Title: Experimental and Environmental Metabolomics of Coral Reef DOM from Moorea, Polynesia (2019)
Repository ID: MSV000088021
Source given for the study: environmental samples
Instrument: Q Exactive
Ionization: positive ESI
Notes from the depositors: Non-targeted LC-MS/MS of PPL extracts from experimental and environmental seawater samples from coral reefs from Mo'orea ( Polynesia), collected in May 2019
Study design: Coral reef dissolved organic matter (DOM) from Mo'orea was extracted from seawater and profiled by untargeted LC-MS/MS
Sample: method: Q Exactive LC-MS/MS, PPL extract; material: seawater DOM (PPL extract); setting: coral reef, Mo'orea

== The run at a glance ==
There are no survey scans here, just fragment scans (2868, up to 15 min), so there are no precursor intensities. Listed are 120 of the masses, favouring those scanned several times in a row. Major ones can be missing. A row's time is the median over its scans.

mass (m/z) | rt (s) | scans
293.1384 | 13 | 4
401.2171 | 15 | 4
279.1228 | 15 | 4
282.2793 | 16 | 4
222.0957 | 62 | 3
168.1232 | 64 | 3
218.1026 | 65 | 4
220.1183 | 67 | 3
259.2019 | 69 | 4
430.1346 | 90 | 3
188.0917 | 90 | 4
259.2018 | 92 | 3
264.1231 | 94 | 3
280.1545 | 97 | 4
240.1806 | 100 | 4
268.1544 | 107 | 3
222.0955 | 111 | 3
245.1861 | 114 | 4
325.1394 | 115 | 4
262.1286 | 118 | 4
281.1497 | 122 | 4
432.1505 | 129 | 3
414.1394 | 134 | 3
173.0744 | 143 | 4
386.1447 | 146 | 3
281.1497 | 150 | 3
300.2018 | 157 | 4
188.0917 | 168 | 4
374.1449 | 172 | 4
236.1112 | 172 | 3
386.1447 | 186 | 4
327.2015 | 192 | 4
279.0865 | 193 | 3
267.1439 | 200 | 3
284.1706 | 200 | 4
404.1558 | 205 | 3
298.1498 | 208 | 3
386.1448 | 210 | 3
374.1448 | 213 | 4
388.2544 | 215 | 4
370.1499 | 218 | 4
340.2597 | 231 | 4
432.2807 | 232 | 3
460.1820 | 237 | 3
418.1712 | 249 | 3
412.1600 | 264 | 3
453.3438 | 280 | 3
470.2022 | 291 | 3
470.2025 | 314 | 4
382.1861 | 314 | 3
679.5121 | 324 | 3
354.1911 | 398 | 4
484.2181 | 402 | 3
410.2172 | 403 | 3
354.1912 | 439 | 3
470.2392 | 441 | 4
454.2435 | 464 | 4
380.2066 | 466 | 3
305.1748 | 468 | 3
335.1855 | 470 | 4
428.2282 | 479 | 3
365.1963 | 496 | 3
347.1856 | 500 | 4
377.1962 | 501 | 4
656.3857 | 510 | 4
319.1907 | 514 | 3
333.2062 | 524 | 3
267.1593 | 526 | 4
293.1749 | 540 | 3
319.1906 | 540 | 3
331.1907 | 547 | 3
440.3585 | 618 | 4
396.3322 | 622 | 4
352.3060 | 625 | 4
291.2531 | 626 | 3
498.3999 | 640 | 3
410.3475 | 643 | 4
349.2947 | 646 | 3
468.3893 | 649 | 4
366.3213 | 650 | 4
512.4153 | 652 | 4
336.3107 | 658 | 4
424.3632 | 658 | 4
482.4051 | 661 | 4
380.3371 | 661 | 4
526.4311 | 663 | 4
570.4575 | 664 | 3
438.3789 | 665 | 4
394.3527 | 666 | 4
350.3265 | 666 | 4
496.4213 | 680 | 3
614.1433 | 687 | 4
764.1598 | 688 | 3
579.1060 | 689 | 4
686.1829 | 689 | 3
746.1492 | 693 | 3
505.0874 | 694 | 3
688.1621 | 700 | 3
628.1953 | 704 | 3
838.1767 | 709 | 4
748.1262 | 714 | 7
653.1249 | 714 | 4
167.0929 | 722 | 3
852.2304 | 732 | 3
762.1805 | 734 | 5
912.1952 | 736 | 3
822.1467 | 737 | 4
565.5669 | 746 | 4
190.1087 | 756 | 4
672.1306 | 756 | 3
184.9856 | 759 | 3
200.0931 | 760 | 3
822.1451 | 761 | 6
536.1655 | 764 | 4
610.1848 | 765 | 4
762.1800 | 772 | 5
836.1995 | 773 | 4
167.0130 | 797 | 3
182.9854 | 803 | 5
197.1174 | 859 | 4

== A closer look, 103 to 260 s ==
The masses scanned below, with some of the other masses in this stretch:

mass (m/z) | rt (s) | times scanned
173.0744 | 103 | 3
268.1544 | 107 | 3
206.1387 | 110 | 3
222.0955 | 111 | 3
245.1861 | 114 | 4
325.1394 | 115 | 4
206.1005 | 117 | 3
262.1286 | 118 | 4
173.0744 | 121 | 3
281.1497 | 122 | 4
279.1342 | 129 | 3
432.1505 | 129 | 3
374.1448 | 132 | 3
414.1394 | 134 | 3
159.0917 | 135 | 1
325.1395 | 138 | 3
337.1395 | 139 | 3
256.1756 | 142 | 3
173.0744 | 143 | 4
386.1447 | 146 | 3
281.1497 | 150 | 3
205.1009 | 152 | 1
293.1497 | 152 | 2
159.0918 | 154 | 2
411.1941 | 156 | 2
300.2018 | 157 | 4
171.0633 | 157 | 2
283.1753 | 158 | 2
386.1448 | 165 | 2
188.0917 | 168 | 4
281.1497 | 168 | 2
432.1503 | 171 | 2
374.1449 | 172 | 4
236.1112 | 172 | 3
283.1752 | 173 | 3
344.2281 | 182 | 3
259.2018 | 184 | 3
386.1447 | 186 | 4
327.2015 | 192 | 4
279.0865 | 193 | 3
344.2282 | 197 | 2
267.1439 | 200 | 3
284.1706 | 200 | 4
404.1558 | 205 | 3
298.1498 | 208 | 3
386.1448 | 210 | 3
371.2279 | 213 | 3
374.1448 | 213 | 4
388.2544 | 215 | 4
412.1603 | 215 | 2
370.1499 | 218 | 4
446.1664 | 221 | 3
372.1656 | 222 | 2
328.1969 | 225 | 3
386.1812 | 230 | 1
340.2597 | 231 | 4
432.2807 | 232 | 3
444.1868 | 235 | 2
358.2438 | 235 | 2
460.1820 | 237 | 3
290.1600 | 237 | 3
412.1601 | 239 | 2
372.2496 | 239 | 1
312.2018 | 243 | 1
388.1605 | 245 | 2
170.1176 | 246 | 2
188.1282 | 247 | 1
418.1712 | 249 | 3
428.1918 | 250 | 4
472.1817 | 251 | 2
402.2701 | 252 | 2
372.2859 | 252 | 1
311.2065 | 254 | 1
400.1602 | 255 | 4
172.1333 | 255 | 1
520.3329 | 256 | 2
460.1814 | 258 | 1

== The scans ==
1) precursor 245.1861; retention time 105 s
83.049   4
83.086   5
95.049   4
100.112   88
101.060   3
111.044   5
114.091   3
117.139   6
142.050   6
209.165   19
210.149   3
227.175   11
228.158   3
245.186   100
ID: C12H25N2O3+; most likely C12H24N2O3 as [M+H]+. No structure assigned. (p = 0.95).
Candidates for C12H24N2O3 [M+H]+, with the chance of each: 0.09 6-(6-aminohexylamino)-6-oxohexanoic acid, NCCCCCCNC(=O)CCCCC(=O)O (in silico); 0.04 N-(6-aminohexanoyl)-6-aminohexanoic acid, NCCCCCC(=O)NCCCCCC(=O)O; 0.87 other
Annotated peaks: 83.049 C5H7O+; 83.086 C6H11+; 95.049 C6H7O+; 100.112 C6H14N+; 111.044 C6H7O2+; 117.139 C6H17N2+; 209.165 C12H21N2O+; 227.175 C12H23N2O2+; 245.186 C12H25N2O3+ precursor

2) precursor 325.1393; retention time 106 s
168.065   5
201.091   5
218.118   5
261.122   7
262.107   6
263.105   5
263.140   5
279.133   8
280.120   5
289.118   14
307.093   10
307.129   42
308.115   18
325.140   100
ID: Composition C15H21N2O6+; not identified further. (p = 0.99).
Annotated peaks: 168.065 C8H10NO3+; 201.091 C13H13O2+; 218.118 C13H16NO2+; 262.107 C14H16NO4+; 263.140 C14H19N2O3+; 279.133 C14H19N2O4+; 289.118 C15H17N2O4+; 307.129 C15H19N2O5+; 325.140 C15H21N2O6+ precursor

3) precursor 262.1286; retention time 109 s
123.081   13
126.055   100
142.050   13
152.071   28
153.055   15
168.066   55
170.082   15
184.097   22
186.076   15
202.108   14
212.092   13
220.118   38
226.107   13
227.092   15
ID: Composition C11H20NO6+; not identified further. (p = 1.00).
Annotated peaks: 123.081 C8H11O+; 126.055 C6H8NO2+; 142.050 C6H8NO3+; 152.071 C8H10NO2+; 153.055 C8H9O3+; 168.066 C8H10NO3+; 170.082 C8H12NO3+; 184.097 C9H14NO3+; 186.076 C8H12NO4+; 202.108 C9H16NO4+; 212.092 C10H14NO4+; 220.118 C9H18NO5+; 226.107 C11H16NO4+; 227.092 C11H15O5+

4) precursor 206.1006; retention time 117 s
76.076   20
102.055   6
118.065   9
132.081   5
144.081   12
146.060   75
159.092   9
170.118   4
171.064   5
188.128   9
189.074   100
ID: C12H16NS+; most likely C12H15NS as [M+H]+. No structure assigned. (p = 0.74).
Annotated peaks: 118.065 C8H8N+; 132.081 C9H10N+; 144.081 C10H10N+; 189.074 C12H13S+

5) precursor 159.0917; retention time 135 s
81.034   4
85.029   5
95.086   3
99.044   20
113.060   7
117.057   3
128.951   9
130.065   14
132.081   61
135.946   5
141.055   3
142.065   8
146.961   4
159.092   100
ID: Composition C10H11N2+; not identified further. (p = 1.00).
Annotated peaks: 130.065 C9H8N+; 132.081 C9H10N+; 142.065 C10H8N+; 159.092 C10H11N2+ precursor

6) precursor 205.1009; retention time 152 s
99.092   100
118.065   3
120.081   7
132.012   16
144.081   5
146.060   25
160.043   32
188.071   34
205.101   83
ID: Neutral losses: C2H7N to 160.043. Low-mass fragments fit 99.092 C5H11N2+. No formula scored well. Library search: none.

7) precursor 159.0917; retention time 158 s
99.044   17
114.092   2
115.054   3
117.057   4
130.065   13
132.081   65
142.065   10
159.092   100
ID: C10H11N2+; most likely C10H10N2 as [M+H]+. No structure assigned. (p = 0.80).
Candidates for C10H10N2 [M+H]+, with the chance of each: 0.15 1,2,3,4-tetrahydropyrrolo[2,3-b]indole, c1ccc2c3c([nH]c2c1)NCC3; 0.85 other
Annotated peaks: 115.054 C9H7+; 130.065 C9H8N+; 132.081 C9H10N+; 142.065 C10H8N+; 159.092 C10H11N2+ precursor

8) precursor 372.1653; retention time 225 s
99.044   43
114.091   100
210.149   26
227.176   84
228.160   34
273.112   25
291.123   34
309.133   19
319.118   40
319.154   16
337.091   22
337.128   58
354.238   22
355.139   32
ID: Composition C17H26NO8+; not identified further. (p = 1.00).
Annotated peaks: 99.044 C5H7O2+; 210.149 C12H20NO2+; 228.160 C12H22NO3+; 273.112 C16H17O4+; 291.123 C16H19O5+; 309.133 C16H21O6+; 319.118 C17H19O6+; 337.128 C17H21O7+; 355.139 C17H23O8+

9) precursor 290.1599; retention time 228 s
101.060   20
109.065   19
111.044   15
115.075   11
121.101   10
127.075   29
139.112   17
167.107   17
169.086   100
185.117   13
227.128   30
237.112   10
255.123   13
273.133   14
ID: Composition C13H24NO6+; not identified further. (p = 0.99).
Annotated peaks: 101.060 C5H9O2+; 109.065 C7H9O+; 111.044 C6H7O2+; 115.075 C6H11O2+; 121.101 C9H13+; 127.075 C7H11O2+; 139.112 C9H15O+; 167.107 C10H15O2+; 169.086 C9H13O3+; 185.117 C10H17O3+; 227.128 C12H19O4+; 237.112 C13H17O4+; 255.123 C13H19O5+; 273.133 C13H21O6+

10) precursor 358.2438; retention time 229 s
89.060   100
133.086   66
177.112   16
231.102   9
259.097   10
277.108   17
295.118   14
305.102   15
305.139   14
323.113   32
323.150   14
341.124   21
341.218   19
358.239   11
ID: C15H36NO8+; most likely C15H32O8 as [M+NH4]+. No structure assigned. (p = 1.00).
Candidates for C15H32O8 [M+NH4]+, with the chance of each: 0.08 COCCOCCOCCOCCOCCOCCOCCO; 0.05 OCCCOCCOCCOCCOCCOCCOCCO; 0.87 other
Annotated peaks: 89.060 C4H9O2+; 133.086 C6H13O3+; 177.112 C8H17O4+; 341.218 C15H33O8+

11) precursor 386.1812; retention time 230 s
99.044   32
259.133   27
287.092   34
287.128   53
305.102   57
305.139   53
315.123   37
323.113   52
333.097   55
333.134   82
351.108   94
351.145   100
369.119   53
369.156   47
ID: C18H28NO8+; most likely C18H24O8 as [M+NH4]+. No structure assigned. (p = 0.98).
Annotated peaks: 99.044 C5H7O2+; 259.133 C16H19O3+; 287.092 C16H15O5+; 287.128 C17H19O4+; 305.102 C16H17O6+; 305.139 C17H21O5+; 315.123 C18H19O5+; 323.113 C16H19O7+; 333.134 C18H21O6+; 351.145 C18H23O7+; 369.156 C18H25O8+

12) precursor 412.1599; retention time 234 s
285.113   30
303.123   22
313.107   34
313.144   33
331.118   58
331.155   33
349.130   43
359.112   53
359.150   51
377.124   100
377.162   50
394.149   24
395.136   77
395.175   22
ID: Composition C19H26NO9+; not identified further. (p = 0.99).
Annotated peaks: 285.113 C17H17O4+; 303.123 C17H19O5+; 313.107 C18H17O5+; 331.118 C18H19O6+; 349.130 C18H21O7+; 359.112 C19H19O7+; 377.124 C19H21O8+; 394.149 C19H24NO8+

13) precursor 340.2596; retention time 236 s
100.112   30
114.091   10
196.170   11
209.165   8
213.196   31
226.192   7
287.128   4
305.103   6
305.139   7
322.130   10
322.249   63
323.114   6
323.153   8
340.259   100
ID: C18H34N3O3+; most likely C18H33N3O3 as [M+H]+. No structure assigned. (p = 0.91).
Candidates for C18H33N3O3 [M+H]+, with the chance of each: 0.17 O=C1CCCCCNC(=O)CCCCC(=O)NCCCCCCN1 (in silico); 0.12 O=C1CCCCCNC(=O)CCCCCNC(=O)CCCCCN1; 0.71 other
Annotated peaks: 100.112 C6H14N+; 114.091 C6H12NO+; 196.170 C12H22NO+; 209.165 C12H21N2O+; 213.196 C12H25N2O+; 226.192 C12H24N3O+; 322.249 C18H32N3O2+; 340.259 C18H34N3O3+ precursor

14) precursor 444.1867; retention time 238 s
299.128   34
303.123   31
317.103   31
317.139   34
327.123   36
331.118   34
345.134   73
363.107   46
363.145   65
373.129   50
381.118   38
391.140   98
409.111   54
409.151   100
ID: C20H30NO10+; most likely C20H26O10 as [M+NH4]+. No structure assigned. (p = 0.98).
Annotated peaks: 299.128 C18H19O4+; 303.123 C17H19O5+; 317.103 C17H17O6+; 317.139 C18H21O5+; 327.123 C19H19O5+; 331.118 C18H19O6+; 345.134 C19H21O6+; 363.107 C18H19O8+; 363.145 C19H23O7+; 373.129 C20H21O7+; 381.118 C18H21O9+; 391.140 C20H23O8+; 409.151 C20H25O9+

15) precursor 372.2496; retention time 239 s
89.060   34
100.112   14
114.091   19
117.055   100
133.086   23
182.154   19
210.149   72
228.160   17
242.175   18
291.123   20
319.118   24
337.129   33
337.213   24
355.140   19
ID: Ion formula probably C18H34N3O5+. (p = 0.51).
Annotated peaks: 100.112 C6H14N+; 114.091 C6H12NO+; 117.055 C5H9O3+; 182.154 C11H20NO+; 210.149 C12H20NO2+; 228.160 C12H22NO3+; 242.175 C13H24NO3+; 337.213 C18H29N2O4+

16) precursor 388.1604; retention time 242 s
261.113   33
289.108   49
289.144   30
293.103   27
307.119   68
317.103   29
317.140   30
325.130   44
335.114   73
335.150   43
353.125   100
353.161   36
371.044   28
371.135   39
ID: C17H26NO9+; most likely C17H22O9 as [M+NH4]+. No structure assigned. (p = 0.98).
Annotated peaks: 261.113 C15H17O4+; 289.108 C16H17O5+; 293.103 C15H17O6+; 307.119 C16H19O6+; 317.103 C17H17O6+; 325.130 C16H21O7+; 335.114 C17H19O7+; 353.125 C17H21O8+; 371.135 C17H23O9+

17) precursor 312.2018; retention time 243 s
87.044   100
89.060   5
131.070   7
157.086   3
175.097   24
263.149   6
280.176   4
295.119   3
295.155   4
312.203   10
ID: C13H30NO7+; most likely C13H26O7 as [M+NH4]+. No structure assigned. (p = 0.97). Likely class: Organooxygen compounds.
Candidates for C13H26O7 [M+NH4]+, with the chance of each: 0.18 COCCOCCOCCOCCOCCOC(C)=O; 0.07 2-methoxy-1,4,7,10,13,16-hexaoxacyclooctadecane, COC1COCCOCCOCCOCCOCCO1; 0.03 COCCOCCOCCOCCOCCOCC=O; 0.72 other
Annotated peaks: 87.044 C4H7O2+; 89.060 C4H9O2+; 131.070 C6H11O3+; 263.149 C12H23O6+; 280.176 C12H26NO6+; 312.203 C13H30NO7+ precursor

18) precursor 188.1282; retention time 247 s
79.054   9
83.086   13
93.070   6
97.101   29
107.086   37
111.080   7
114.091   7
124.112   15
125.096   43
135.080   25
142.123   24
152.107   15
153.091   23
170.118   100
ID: Tentatively 9-amino-9-oxononanoic acid, NC(=O)CCCCCCCC(=O)O (C9H17NO3, [M+H]+). (p = 0.53).
Candidates for C9H17NO3 [M+H]+, with the chance of each: 0.53 9-amino-9-oxononanoic acid, NC(=O)CCCCCCCC(=O)O; 0.07 8-amino-7-oxononanoic acid, CC(N)C(=O)CCCCCC(=O)O; 0.05 8-amino-2-methyl-8-oxooctanoic acid, CC(CCCCCC(N)=O)C(=O)O; 0.35 other
Annotated peaks: 79.054 C6H7+; 83.086 C6H11+; 93.070 C7H9+; 97.101 C7H13+; 107.086 C8H11+; 111.080 C7H11O+; 114.091 C6H12NO+; 124.112 C8H14N+; 125.096 C8H13O+; 135.080 C9H11O+; 142.123 C8H16NO+; 152.107 C9H14NO+; 153.091 C9H13O2+; 170.118 C9H16NO2+

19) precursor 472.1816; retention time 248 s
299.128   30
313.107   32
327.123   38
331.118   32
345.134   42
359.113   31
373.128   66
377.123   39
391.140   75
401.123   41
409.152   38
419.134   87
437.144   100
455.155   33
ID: C21H30NO11+; most likely C21H26O11 as [M+NH4]+. No structure assigned. (p = 0.95).
Annotated peaks: 299.128 C18H19O4+; 313.107 C18H17O5+; 327.123 C19H19O5+; 331.118 C18H19O6+; 345.134 C19H21O6+; 359.113 C19H19O7+; 373.128 C20H21O7+; 377.123 C19H21O8+; 391.140 C20H23O8+; 401.123 C21H21O8+; 419.134 C21H23O9+; 437.144 C21H25O10+; 455.155 C21H27O11+

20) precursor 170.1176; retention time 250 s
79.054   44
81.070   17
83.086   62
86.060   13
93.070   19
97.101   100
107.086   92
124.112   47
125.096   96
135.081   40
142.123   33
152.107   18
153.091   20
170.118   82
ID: Appears at about the same time as scan 18, and together they fit one molecule, C9H17NO3, as [M+H]+ there and [M+H-H2O]+ here. That would make the ion C9H16NO2+.
Annotated peaks: 79.054 C6H7+; 81.070 C6H9+; 83.086 C6H11+; 86.060 C4H8NO+; 93.070 C7H9+; 97.101 C7H13+; 107.086 C8H11+; 124.112 C8H14N+; 125.096 C8H13O+; 135.081 C9H11O+; 142.123 C8H16NO+; 152.107 C9H14NO+; 153.091 C9H13O2+; 170.118 C9H16NO2+ precursor

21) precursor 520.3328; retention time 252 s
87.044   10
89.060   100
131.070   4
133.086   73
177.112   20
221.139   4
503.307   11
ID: C22H46O12, seen as [M+NH4]+. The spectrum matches undecaethylene glycol, O(CCOCCOCCO)CCOCCOCCOCCOCCOCCOCCOCCO (MSI level 2).
Annotated peaks: 87.044 C4H7O2+; 89.060 C4H9O2+; 131.070 C6H11O3+; 133.086 C6H13O3+; 177.112 C8H17O4+; 221.139 C10H21O5+; 503.307 C22H47O12+

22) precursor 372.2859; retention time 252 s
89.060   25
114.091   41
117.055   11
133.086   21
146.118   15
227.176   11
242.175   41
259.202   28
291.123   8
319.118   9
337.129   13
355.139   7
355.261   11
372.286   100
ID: C19H38N3O4+; most likely C19H37N3O4 as [M+H]+. No structure assigned. (p = 0.99).
Candidates for C19H37N3O4 [M+H]+, with the chance of each: 0.16 COC(=O)CCCCCNC(=O)CCCCCNC(=O)CCCCCN (in silico); 0.84 other
Annotated peaks: 114.091 C6H12NO+; 117.055 C5H9O3+; 146.118 C7H16NO2+; 227.176 C12H23N2O2+; 242.175 C13H24NO3+; 259.202 C13H27N2O3+; 355.261 C19H35N2O4+; 372.286 C19H38N3O4+ precursor

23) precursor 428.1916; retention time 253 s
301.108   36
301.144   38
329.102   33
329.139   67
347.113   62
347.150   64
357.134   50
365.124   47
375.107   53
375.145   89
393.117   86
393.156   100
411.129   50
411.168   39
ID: C20H30NO9+; most likely C20H26O9 as [M+NH4]+. No structure assigned. (p = 0.96).
Annotated peaks: 301.108 C17H17O5+; 301.144 C18H21O4+; 329.102 C18H17O6+; 329.139 C19H21O5+; 347.113 C18H19O7+; 347.150 C19H23O6+; 357.134 C20H21O6+; 365.124 C18H21O8+; 375.145 C20H23O7+; 393.156 C20H25O8+

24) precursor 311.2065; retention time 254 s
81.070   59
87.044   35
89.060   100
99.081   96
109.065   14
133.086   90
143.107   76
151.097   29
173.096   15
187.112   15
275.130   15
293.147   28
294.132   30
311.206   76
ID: C14H31O7+; most likely C14H30O7 as [M+H]+. No structure assigned. (p = 0.98).
Annotated peaks: 81.070 C6H9+; 87.044 C4H7O2+; 89.060 C4H9O2+; 99.081 C6H11O+; 109.065 C7H9O+; 133.086 C6H13O3+; 143.107 C8H15O2+; 151.097 C6H15O4+; 311.206 C14H31O7+ precursor

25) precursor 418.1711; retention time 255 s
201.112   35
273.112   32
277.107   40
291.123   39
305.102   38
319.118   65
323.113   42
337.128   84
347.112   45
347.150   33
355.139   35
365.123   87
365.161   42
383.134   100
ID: C18H28NO10+; most likely C18H24O10 as [M+NH4]+. No structure assigned. (p = 0.94).
Annotated peaks: 201.112 C10H17O4+; 273.112 C16H17O4+; 277.107 C15H17O5+; 291.123 C16H19O5+; 305.102 C16H17O6+; 319.118 C17H19O6+; 323.113 C16H19O7+; 337.128 C17H21O7+; 347.112 C18H19O7+; 355.139 C17H23O8+; 365.123 C18H21O8+; 383.134 C18H23O9+

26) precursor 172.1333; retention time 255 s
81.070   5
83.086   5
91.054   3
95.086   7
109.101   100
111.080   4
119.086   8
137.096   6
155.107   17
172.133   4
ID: C9H18NO2+; most likely C9H14O2 as [M+NH4]+. No structure assigned. (p = 0.83).
Annotated peaks: 81.070 C6H9+; 83.086 C6H11+; 95.086 C7H11+; 109.101 C8H13+; 111.080 C7H11O+; 119.086 C9H11+; 137.096 C9H13O+; 155.107 C9H15O2+; 172.133 C9H18NO2+ precursor

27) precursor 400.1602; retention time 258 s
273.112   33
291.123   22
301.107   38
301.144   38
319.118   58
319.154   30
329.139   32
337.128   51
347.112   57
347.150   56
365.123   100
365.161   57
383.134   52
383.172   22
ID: C18H26NO9+; most likely C18H22O9 as [M+NH4]+. No structure assigned. (p = 0.99).
Annotated peaks: 273.112 C16H17O4+; 291.123 C16H19O5+; 301.107 C17H17O5+; 319.118 C17H19O6+; 337.128 C17H21O7+; 347.112 C18H19O7+; 365.123 C18H21O8+; 383.134 C18H23O9+

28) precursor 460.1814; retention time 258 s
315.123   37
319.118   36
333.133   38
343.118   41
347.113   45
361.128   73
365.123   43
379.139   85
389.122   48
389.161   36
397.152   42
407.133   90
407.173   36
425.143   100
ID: C20H30NO11+; most likely C20H26O11 as [M+NH4]+. No structure assigned. (p = 0.95).
Annotated peaks: 315.123 C18H19O5+; 319.118 C17H19O6+; 333.133 C18H21O6+; 343.118 C19H19O6+; 347.113 C18H19O7+; 361.128 C19H21O7+; 365.123 C18H21O8+; 379.139 C19H23O8+; 389.122 C20H21O8+; 407.133 C20H23O9+; 425.143 C20H25O10+

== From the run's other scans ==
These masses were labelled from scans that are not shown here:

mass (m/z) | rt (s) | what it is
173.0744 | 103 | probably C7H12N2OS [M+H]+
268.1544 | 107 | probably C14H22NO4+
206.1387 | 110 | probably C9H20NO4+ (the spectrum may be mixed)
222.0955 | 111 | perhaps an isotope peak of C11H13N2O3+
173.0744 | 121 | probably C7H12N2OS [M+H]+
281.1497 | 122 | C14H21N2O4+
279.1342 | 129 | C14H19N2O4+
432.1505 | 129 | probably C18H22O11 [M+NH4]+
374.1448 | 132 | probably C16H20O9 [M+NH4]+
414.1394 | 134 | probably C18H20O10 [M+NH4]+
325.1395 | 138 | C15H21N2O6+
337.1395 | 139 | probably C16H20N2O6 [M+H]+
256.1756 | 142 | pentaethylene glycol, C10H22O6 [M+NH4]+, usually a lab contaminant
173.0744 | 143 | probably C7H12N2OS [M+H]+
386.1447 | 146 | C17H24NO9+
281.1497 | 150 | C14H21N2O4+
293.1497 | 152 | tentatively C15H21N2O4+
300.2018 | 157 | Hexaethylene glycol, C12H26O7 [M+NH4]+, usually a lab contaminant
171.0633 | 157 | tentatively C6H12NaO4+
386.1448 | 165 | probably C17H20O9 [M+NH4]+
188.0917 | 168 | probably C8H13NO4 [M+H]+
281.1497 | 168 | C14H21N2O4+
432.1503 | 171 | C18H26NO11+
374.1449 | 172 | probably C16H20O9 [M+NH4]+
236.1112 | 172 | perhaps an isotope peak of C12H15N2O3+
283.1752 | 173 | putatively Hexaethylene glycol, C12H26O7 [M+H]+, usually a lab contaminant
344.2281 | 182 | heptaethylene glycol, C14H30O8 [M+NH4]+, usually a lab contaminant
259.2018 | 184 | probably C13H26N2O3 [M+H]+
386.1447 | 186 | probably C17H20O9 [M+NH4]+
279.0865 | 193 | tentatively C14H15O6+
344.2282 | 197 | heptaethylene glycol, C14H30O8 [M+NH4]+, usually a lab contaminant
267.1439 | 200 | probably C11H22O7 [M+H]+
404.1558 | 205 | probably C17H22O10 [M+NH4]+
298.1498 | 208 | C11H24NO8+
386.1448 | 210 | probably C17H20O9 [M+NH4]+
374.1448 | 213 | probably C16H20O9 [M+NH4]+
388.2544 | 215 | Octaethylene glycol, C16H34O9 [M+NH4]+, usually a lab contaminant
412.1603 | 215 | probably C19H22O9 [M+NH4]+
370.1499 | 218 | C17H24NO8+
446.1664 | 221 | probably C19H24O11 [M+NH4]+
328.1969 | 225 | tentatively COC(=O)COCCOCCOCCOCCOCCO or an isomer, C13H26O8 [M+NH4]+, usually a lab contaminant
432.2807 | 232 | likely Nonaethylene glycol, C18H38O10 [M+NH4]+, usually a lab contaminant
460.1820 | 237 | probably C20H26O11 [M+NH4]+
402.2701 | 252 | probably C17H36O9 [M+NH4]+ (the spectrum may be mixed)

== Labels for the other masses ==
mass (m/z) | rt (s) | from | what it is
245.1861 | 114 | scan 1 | probably C12H24N2O3 [M+H]+
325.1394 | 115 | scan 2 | C15H21N2O6+
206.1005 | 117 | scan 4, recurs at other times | probably C12H15NS [M+H]+ (perhaps background, or a peak's tail)
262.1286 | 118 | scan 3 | C11H20NO6+
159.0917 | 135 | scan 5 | C10H11N2+
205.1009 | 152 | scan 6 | not assigned
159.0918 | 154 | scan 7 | probably C10H10N2 [M+H]+
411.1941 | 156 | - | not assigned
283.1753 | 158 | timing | probably [M+H]+ of the molecule that gives 300.2018 (Hexaethylene glycol), usually a lab contaminant
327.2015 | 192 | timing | probably [M+H]+ of the molecule that gives 344.2282 (heptaethylene glycol), usually a lab contaminant
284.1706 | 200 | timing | probably [M+NH4]+ of the molecule that gives 267.1439 (C11H22O7)
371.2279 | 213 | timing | probably [M+H]+ of the molecule that gives 388.2544 (Octaethylene glycol), usually a lab contaminant
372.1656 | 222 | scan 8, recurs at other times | C17H26NO8+ (perhaps background, or a peak's tail)
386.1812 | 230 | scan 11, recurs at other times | probably C18H24O8 [M+NH4]+ (perhaps background, or a peak's tail)
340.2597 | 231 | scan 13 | probably C18H33N3O3 [M+H]+
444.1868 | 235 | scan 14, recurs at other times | probably C20H26O10 [M+NH4]+ (perhaps background, or a peak's tail)
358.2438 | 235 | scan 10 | probably C15H32O8 [M+NH4]+
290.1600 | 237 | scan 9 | C13H24NO6+
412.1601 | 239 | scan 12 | C19H26NO9+
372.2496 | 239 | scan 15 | tentatively C18H34N3O5+
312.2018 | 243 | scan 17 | probably C13H26O7 [M+NH4]+
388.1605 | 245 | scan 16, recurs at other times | probably C17H22O9 [M+NH4]+ (perhaps background, or a peak's tail)
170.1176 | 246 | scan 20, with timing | probably [M+H-H2O]+ of the molecule that gives 188.1282 (tentatively 9-amino-9-oxononanoic acid)
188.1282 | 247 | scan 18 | tentatively 9-amino-9-oxononanoic acid, C9H17NO3 [M+H]+
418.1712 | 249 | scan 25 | probably C18H24O10 [M+NH4]+
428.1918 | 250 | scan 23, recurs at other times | probably C20H26O9 [M+NH4]+ (perhaps background, or a peak's tail)
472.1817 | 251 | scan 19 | probably C21H26O11 [M+NH4]+
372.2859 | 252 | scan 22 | probably C19H37N3O4 [M+H]+
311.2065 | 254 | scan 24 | probably C14H30O7 [M+H]+
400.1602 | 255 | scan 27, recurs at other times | probably C18H22O9 [M+NH4]+ (perhaps background, or a peak's tail)
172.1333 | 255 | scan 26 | probably C9H14O2 [M+NH4]+
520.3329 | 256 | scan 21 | putatively undecaethylene glycol, C22H46O12 [M+NH4]+, usually a lab contaminant
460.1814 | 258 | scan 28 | probably C20H26O11 [M+NH4]+

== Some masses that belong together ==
- At 157 s, 2 masses probably come from one molecule, Hexaethylene glycol (C12H26O7), usually a lab contaminant: 300.2018 [M+NH4]+ and 283.1753 [M+H]+.
- At 197 s, 2 masses probably come from one molecule, heptaethylene glycol (C14H30O8), usually a lab contaminant: 344.2282 [M+NH4]+ and 327.2015 [M+H]+.
- At 200 s, 2 masses probably come from one molecule, C11H22O7: 267.1439 [M+H]+ and 284.1706 [M+NH4]+.
- At 215 s, 2 masses probably come from one molecule, Octaethylene glycol (C16H34O9), usually a lab contaminant: 388.2544 [M+NH4]+ and 371.2279 [M+H]+.
- At 247 s, 2 masses probably come from one molecule, tentatively 9-amino-9-oxononanoic acid (C9H17NO3): 188.1282 [M+H]+ and 170.1176 [M+H-H2O]+.